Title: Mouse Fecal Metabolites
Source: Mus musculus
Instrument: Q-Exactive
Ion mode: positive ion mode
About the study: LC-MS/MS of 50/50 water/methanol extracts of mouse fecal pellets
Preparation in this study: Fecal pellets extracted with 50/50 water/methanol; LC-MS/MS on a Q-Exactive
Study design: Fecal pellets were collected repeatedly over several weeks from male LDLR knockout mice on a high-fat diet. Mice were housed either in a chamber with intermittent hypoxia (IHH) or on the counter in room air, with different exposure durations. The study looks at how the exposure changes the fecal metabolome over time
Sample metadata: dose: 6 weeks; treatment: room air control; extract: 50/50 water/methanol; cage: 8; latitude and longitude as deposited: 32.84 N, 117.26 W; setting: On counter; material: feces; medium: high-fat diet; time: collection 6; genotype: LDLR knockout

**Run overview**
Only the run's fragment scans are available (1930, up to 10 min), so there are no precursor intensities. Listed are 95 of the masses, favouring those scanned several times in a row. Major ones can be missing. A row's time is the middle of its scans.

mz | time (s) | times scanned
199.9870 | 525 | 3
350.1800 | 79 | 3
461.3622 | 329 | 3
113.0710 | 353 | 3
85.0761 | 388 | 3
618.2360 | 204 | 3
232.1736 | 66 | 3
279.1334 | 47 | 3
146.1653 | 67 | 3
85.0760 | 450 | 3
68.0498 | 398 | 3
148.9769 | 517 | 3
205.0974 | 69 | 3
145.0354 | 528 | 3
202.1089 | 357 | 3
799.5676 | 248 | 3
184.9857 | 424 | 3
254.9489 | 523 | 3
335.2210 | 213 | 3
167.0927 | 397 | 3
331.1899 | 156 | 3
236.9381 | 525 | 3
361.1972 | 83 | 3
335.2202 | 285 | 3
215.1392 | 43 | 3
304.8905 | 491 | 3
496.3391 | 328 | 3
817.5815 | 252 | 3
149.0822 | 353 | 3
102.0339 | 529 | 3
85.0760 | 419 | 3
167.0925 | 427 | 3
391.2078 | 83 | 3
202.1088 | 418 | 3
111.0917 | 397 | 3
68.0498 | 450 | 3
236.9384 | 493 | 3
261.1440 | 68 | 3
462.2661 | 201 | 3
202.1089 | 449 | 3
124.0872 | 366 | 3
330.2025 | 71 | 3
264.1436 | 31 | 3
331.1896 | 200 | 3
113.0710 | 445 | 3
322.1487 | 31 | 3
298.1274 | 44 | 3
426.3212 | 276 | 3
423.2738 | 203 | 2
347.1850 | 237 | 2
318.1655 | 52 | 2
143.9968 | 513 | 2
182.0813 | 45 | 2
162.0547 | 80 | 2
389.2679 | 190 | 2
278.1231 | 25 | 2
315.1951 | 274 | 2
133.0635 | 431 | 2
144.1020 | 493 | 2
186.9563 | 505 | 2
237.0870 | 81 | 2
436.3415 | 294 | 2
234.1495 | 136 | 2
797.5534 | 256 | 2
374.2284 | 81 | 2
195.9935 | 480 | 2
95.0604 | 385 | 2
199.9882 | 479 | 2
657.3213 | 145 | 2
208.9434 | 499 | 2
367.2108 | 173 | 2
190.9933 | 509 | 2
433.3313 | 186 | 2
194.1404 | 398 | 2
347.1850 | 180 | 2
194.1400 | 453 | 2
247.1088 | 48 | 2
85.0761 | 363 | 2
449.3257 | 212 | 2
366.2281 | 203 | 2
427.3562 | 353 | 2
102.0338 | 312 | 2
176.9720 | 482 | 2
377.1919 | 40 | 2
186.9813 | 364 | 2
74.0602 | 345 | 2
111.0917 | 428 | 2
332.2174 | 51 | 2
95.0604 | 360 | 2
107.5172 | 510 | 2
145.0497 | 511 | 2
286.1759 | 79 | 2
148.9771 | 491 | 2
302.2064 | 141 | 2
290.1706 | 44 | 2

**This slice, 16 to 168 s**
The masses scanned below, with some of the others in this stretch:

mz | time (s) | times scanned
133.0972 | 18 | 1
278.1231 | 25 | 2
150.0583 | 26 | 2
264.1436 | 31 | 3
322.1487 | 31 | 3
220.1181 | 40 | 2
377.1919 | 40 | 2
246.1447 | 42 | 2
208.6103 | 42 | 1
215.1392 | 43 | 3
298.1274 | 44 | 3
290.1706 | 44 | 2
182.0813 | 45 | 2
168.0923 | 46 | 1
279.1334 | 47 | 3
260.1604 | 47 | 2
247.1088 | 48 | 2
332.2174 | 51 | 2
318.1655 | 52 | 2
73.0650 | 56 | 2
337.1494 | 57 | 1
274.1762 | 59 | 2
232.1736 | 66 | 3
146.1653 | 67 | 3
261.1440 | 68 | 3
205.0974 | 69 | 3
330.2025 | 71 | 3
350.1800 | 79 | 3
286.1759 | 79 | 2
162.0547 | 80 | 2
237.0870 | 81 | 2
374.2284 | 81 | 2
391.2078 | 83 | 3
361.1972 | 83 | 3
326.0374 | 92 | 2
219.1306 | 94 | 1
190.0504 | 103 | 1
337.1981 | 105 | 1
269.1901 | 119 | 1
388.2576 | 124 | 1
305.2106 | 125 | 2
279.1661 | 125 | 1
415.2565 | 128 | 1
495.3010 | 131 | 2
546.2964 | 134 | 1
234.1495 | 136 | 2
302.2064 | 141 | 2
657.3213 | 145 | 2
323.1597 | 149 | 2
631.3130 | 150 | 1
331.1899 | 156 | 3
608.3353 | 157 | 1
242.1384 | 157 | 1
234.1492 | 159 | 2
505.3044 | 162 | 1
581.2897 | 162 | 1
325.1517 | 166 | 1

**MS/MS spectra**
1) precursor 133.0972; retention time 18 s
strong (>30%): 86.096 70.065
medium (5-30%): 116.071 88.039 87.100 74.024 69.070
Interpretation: The ion is C5H13N2O2+.

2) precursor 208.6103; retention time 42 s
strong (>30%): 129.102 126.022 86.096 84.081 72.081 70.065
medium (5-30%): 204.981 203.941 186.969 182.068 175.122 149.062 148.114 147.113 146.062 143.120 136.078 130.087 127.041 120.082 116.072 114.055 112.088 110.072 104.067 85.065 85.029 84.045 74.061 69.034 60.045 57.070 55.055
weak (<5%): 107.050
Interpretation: No confident formula. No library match.

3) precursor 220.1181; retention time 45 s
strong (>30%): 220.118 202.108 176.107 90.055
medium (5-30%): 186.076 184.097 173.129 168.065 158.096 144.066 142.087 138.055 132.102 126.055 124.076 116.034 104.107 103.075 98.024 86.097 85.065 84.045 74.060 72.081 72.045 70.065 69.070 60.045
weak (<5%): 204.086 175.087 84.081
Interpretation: [M+H]+ of C9H17NO5, probably pantothenic acid, CC(C)(CO)C(O)C(=O)NCCC(=O)O.
Peaks: 60.045: C2H6NO+; 69.070: C5H9+; 70.065: C4H8N+; 72.045: C3H6NO+; 72.081: C4H10N+; 74.060: C3H8NO+; 84.045: C4H6NO+; 84.081: C5H10N+; 85.065: C5H9O+; 86.097: C5H12N+; 90.055: C3H8NO2+; 98.024: C4H4NO2+; 103.075: C5H11O2+; 104.107: C5H14NO+; 116.034: C4H6NO3+; 124.076: C7H10NO+; 126.055: C6H8NO2+; 132.102: C6H14NO2+ loss of C3H4O3; 138.055: C7H8NO2+; 142.087: C7H12NO2+ loss of C2H6O3; 144.066: C6H10NO3+ loss of C3H8O2; 168.065: C8H10NO3+; 184.097: C9H14NO3+ loss of 2 H2O; 186.076: C8H12NO4+; 202.108: C9H16NO4+ loss of H2O; 204.086: C8H14NO5+ loss of CH4; 220.118: C9H18NO5+ precursor
Candidates for C9H17NO5 [M+H]+, with the chance of each: pantothenic acid, CC(C)(CO)C(O)C(=O)NCCC(=O)O (0.73); CC(C)(CO)C(O)C(=O)OCCC(N)=O (0.10); 3-[(2,4-dihydroxy-4-methylpentanoyl)amino]propanoic acid, CC(C)(O)CC(O)C(=O)NCCC(=O)O (0.05); none of these (0.12)

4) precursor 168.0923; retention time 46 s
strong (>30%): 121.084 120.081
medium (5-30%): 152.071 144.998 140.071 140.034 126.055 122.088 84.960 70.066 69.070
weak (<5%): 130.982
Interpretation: No confident formula. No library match.

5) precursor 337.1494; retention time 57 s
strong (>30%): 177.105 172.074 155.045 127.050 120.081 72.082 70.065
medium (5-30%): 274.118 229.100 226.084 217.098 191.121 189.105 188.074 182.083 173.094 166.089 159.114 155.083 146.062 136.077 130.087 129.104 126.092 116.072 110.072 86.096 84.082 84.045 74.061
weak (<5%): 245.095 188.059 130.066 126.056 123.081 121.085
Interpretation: Ion C15H21N4O5+, likely [M+H]+ of C15H20N4O5; structure open.
Peaks: 70.065: C4H8N+; 72.082: C4H10N+; 74.061: C3H8NO+; 84.045: C4H6NO+; 84.082: C5H10N+; 86.096: C5H12N+; 110.072: C5H8N3+; 120.081: C8H10N+; 123.081: C8H11O+; 126.056: C6H8NO2+; 126.092: C7H12NO+; 127.050: C5H7N2O2+; 130.087: C6H12NO2+; 155.045: C6H7N2O3+; 217.098: C12H13N2O2+; 274.118: C14H16N3O3+ loss of CH5NO2
Candidates for C15H20N4O5 [M+H]+, with the chance of each: Gly-Asn-Phe, NCC(=O)NC(CC(N)=O)C(=O)NC(Cc1ccccc1)C(=O)O (0.26); Asn-Gly-Phe, NC(=O)CC(N)C(=O)NCC(=O)NC(Cc1ccccc1)C(=O)O (0.07); none of these (0.67)

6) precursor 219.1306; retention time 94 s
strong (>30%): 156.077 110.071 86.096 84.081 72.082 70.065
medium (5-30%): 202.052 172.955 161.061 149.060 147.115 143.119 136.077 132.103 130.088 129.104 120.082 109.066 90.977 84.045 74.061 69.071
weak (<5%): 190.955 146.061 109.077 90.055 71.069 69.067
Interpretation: No confident formula. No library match.

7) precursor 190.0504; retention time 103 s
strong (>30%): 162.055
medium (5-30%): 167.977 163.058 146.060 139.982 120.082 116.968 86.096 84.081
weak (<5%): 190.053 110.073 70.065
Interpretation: [M+H]+ of C10H7NO3, probably Kynurenic acid, O=C(O)c1cc(=O)c2ccccc2[nH]1. Likely class: Quinolines and derivatives.
Peaks: 146.060: C9H8NO+ loss of CO2; 162.055: C9H8NO2+ loss of CO
Candidates for C10H7NO3 [M+H]+, with the chance of each: Kynurenic acid, O=C(O)c1cc(=O)c2ccccc2[nH]1 (0.75); none of these (0.25)

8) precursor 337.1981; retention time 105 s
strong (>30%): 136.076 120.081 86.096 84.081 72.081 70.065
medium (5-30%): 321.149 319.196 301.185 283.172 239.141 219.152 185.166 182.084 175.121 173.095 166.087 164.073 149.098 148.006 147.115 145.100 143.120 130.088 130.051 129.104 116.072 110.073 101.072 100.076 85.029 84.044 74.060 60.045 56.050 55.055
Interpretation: Small ions: 120.081 C8H10N+, 101.072 C4H9N2O+, 100.076 C5H10NO+, 86.096 C5H12N+, 85.029 C4H5O2+, 84.081 C5H10N+, 84.044 C4H6NO+, 74.060 C3H8NO+, 72.081 C4H10N+, 70.065 C4H8N+, 60.045 C2H6NO+, 56.050 C3H6N+, 55.055 C4H7+. Commonly read as 120.081 (phenylalanine immonium), 86.096 (leucine or isoleucine immonium), 84.081 (lysine or pipecolate immonium), though other structures fit. No confident formula. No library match.

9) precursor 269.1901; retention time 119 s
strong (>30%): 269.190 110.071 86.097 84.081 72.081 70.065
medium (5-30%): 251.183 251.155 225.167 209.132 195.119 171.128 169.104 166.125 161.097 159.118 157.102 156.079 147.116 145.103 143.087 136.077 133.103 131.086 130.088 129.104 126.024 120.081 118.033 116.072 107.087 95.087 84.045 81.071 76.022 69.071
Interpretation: Small ions: 157.102 C12H13+, 147.116 C11H15+, 131.086 C10H11+, 95.087 C7H11+, 81.071 C6H9+, 69.071 C5H9+. No confident formula. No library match.

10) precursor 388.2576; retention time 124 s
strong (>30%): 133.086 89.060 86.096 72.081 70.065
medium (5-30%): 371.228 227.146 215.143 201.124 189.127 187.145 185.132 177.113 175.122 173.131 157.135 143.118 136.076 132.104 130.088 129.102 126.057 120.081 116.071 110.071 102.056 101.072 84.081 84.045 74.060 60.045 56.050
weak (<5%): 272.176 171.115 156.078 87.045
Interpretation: Small ions: 120.081 C8H10N+, 116.071 C5H10NO2+, 102.056 C4H8NO2+, 101.072 C4H9N2O+, 89.060 C4H9O2+, 86.096 C5H12N+, 84.081 C5H10N+, 84.045 C4H6NO+, 74.060 C3H8NO+, 72.081 C4H10N+, 70.065 C4H8N+, 60.045 C2H6NO+, 56.050 C3H6N+. Commonly read as 120.081 (phenylalanine immonium), 89.060 (polyethylene glycol unit), 86.096 (leucine or isoleucine immonium), though other structures fit. Tentative formulas, best first: C17H34N5O5+ 0.14. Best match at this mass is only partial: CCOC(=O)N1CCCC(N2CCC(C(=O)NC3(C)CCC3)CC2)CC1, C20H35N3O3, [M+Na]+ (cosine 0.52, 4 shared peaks).

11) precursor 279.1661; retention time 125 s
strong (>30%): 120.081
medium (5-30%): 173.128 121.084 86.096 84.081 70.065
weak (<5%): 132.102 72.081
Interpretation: Small ions: 86.096 C5H12N+, 84.081 C5H10N+, 70.065 C4H8N+. Commonly read as 86.096 (leucine or isoleucine immonium), though other structures fit. Tentative formulas, best first: C10H23N4O5+ 0.48. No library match.

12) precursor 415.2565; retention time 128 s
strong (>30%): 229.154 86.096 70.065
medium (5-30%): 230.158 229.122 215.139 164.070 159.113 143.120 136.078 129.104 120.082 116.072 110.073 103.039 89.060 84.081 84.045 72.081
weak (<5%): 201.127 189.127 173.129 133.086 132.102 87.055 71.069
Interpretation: Small ions: 103.039 C4H7O3+, 89.060 C4H9O2+, 86.096 C5H12N+, 84.081 C5H10N+, 84.045 C4H6NO+, 72.081 C4H10N+, 70.065 C4H8N+. Commonly read as 86.096 (leucine or isoleucine immonium), 70.065 (proline immonium), though other structures fit. No confident formula. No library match.

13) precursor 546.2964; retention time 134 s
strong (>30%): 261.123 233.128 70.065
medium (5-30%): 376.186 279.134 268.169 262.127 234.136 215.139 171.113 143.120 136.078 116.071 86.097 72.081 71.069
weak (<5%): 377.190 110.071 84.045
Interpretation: Ion C27H40N5O7+, likely [M+H]+ of C27H39N5O7; structure open. A better scan would help confirm this.
Peaks: 70.065: C4H8N+; 72.081: C4H10N+; 84.045: C4H6NO+; 86.097: C5H12N+; 110.071: C5H8N3+; 116.071: C5H10NO2+; 171.113: C8H15N2O2+; 215.139: C10H19N2O3+; 233.128: C13H17N2O2+; 234.136: C11H16N5O+; 261.123: C14H17N2O3+; 268.169: C18H22NO+; 279.134: C14H19N2O4+; 376.186: C19H26N3O5+
Candidates for C27H39N5O7 [M+H]+, with the chance of each: CC(N)C(=O)NC(C(=O)N1CCCC1C(=O)NC(Cc1ccc(O)cc1)C(=O)N1CCCC1C(=O)O)C(C)C (0.41); none of these (0.59)

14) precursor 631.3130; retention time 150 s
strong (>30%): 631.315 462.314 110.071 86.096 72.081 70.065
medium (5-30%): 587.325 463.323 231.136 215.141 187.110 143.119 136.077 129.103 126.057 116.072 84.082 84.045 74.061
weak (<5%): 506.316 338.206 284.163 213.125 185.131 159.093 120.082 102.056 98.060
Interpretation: Neutral losses: CO2 to 587.325. Small ions: 143.119 C7H15N2O+, 129.103 C6H13N2O+, 116.072 C5H10NO2+, 86.096 C5H12N+, 84.082 C5H10N+, 84.045 C4H6NO+, 74.061 C3H8NO+, 72.081 C4H10N+, 70.065 C4H8N+. Commonly read as 86.096 (leucine or isoleucine immonium), 70.065 (proline immonium), though other structures fit. No confident formula. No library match.

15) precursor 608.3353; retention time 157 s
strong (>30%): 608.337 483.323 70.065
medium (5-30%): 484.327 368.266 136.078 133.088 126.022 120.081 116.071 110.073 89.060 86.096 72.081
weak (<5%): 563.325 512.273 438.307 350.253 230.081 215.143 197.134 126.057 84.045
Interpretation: Small ions: 120.081 C8H10N+, 116.071 C5H10NO2+, 89.060 C4H9O2+, 86.096 C5H12N+, 84.045 C4H6NO+, 72.081 C4H10N+, 70.065 C4H8N+. Commonly read as 120.081 (phenylalanine immonium), 89.060 (polyethylene glycol unit), 86.096 (leucine or isoleucine immonium), though other structures fit. No confident formula. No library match.

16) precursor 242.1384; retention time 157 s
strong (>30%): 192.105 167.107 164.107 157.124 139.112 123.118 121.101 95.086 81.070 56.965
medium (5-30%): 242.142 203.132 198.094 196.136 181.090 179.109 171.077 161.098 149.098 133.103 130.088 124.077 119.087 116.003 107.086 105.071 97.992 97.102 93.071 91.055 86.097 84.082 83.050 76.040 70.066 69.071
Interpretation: Ion C12H20NO4+, likely [M+H]+ of C12H19NO4; structure open. A better scan would help confirm this.
Peaks: 69.071: C5H9+; 70.066: C4H8N+; 76.040: C2H6NO2+; 81.070: C6H9+; 83.050: C5H7O+; 84.082: C5H10N+; 86.097: C5H12N+; 91.055: C7H7+; 93.071: C7H9+; 95.086: C7H11+; 97.102: C7H13+; 105.071: C8H9+; 107.086: C8H11+; 121.101: C9H13+; 139.112: C9H15O+; 164.107: C10H14NO+ loss of C2H6O3; 167.107: C10H15O2+ loss of C2H5NO2

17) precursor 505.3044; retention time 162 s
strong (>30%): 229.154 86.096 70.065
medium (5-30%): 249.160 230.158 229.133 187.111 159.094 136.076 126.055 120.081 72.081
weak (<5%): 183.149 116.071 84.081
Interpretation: [M+H]+ of C26H40N4O6; a weak lead is CCC(C)C(NC(=O)C1CCCN1C(=O)C(NC(=O)C(N)Cc1ccc(O)cc1)C(C)CC)C(=O)O or something close to it.
Peaks: 70.065: C4H8N+; 72.081: C4H10N+; 84.081: C5H10N+; 86.096: C5H12N+; 116.071: C5H10NO2+; 120.081: C8H10N+; 126.055: C6H8NO2+; 136.076: C8H10NO+; 183.149: C10H19N2O+; 187.111: C13H15O+; 229.133: C14H17N2O+; 229.154: C11H21N2O3+; 249.160: C14H21N2O2+

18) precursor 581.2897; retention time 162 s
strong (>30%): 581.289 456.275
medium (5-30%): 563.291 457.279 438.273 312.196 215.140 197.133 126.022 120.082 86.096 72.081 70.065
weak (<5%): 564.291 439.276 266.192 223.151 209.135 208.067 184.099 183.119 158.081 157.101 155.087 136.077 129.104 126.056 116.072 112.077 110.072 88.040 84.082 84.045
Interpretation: Small ions: 126.056 C6H8NO2+, 112.077 C6H10NO+, 88.040 C3H6NO2+, 86.096 C5H12N+, 84.082 C5H10N+, 84.045 C4H6NO+, 72.081 C4H10N+, 70.065 C4H8N+. Commonly read as 86.096 (leucine or isoleucine immonium), 70.065 (proline immonium), though other structures fit. No confident formula. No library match.

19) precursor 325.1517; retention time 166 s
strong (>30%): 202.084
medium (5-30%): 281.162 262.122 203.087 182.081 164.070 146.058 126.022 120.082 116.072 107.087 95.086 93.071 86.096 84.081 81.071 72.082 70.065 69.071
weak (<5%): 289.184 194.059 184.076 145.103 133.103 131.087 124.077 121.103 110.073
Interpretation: Ion formula probably C17H22N2NaO3+.
Peaks: 69.071: C5H9+; 70.065: C4H8N+; 72.082: C4H10N+; 81.071: C6H9+; 84.081: C5H10N+; 86.096: C5H12N+; 93.071: C7H9+; 95.086: C7H11+; 107.087: C8H11+; 146.058: C7H9NNaO+; 164.070: C9H10NO2+; 182.081: C9H12NO3+; 184.076: C12H10NO+; 194.059: C11H9NNaO+; 202.084: C10H13NNaO2+; 262.122: C16H17NNaO+ loss of CH5NO2; 281.162: C16H22N2NaO+ loss of CO2

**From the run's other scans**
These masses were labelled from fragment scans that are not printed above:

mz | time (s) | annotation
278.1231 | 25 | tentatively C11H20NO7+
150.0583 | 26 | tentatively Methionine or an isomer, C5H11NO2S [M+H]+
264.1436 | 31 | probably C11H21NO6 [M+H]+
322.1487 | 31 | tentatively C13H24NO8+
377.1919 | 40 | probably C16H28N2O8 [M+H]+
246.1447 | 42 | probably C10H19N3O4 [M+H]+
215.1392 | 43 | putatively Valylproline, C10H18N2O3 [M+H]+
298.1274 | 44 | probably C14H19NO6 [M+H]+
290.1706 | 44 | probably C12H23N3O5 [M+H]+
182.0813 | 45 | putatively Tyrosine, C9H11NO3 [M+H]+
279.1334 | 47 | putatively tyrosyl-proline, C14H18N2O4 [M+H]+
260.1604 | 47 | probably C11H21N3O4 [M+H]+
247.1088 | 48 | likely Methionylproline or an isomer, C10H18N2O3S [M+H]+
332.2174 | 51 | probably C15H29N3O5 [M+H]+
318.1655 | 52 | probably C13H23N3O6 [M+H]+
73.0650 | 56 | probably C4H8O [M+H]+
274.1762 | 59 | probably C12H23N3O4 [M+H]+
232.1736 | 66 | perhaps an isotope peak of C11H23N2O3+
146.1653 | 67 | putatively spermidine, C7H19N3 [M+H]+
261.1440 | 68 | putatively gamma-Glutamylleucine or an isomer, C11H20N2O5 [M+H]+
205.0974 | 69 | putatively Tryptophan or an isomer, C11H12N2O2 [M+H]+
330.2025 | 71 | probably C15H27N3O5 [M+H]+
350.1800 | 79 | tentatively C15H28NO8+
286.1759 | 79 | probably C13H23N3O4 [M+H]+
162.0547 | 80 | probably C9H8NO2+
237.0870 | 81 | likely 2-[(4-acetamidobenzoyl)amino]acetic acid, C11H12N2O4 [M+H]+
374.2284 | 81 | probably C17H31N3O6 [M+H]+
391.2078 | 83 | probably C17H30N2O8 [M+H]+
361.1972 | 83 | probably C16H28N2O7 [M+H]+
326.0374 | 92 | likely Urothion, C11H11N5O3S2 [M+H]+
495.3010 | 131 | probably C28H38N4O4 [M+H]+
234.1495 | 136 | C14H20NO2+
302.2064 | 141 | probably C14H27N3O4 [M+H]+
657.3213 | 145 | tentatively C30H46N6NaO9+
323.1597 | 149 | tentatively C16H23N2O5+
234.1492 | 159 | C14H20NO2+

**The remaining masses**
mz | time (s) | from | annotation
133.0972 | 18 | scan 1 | probably C5H13N2O2+
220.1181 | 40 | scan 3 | likely pantothenic acid, C9H17NO5 [M+H]+
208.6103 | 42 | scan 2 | no label
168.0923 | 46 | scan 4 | no label
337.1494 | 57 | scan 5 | probably C15H20N4O5 [M+H]+
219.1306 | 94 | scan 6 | no label
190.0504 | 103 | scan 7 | likely Kynurenic acid, C10H7NO3 [M+H]+
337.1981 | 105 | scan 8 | no label
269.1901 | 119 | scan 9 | no label
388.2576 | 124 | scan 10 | no label
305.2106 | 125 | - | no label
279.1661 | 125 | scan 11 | no label
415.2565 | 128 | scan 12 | no label
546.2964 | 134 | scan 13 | probably C27H39N5O7 [M+H]+
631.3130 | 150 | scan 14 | no label
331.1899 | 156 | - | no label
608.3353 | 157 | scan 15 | no label
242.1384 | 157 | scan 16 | probably C12H19NO4 [M+H]+
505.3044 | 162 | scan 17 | tentatively CCC(C)C(NC(=O)C1CCCN1C(=O)C(NC(=O)C(N)Cc1ccc(O)cc1)C(C)CC)C(=O)O or an isomer, C26H40N4O6 [M+H]+
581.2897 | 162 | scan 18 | no label
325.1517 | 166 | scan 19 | tentatively C17H22N2NaO3+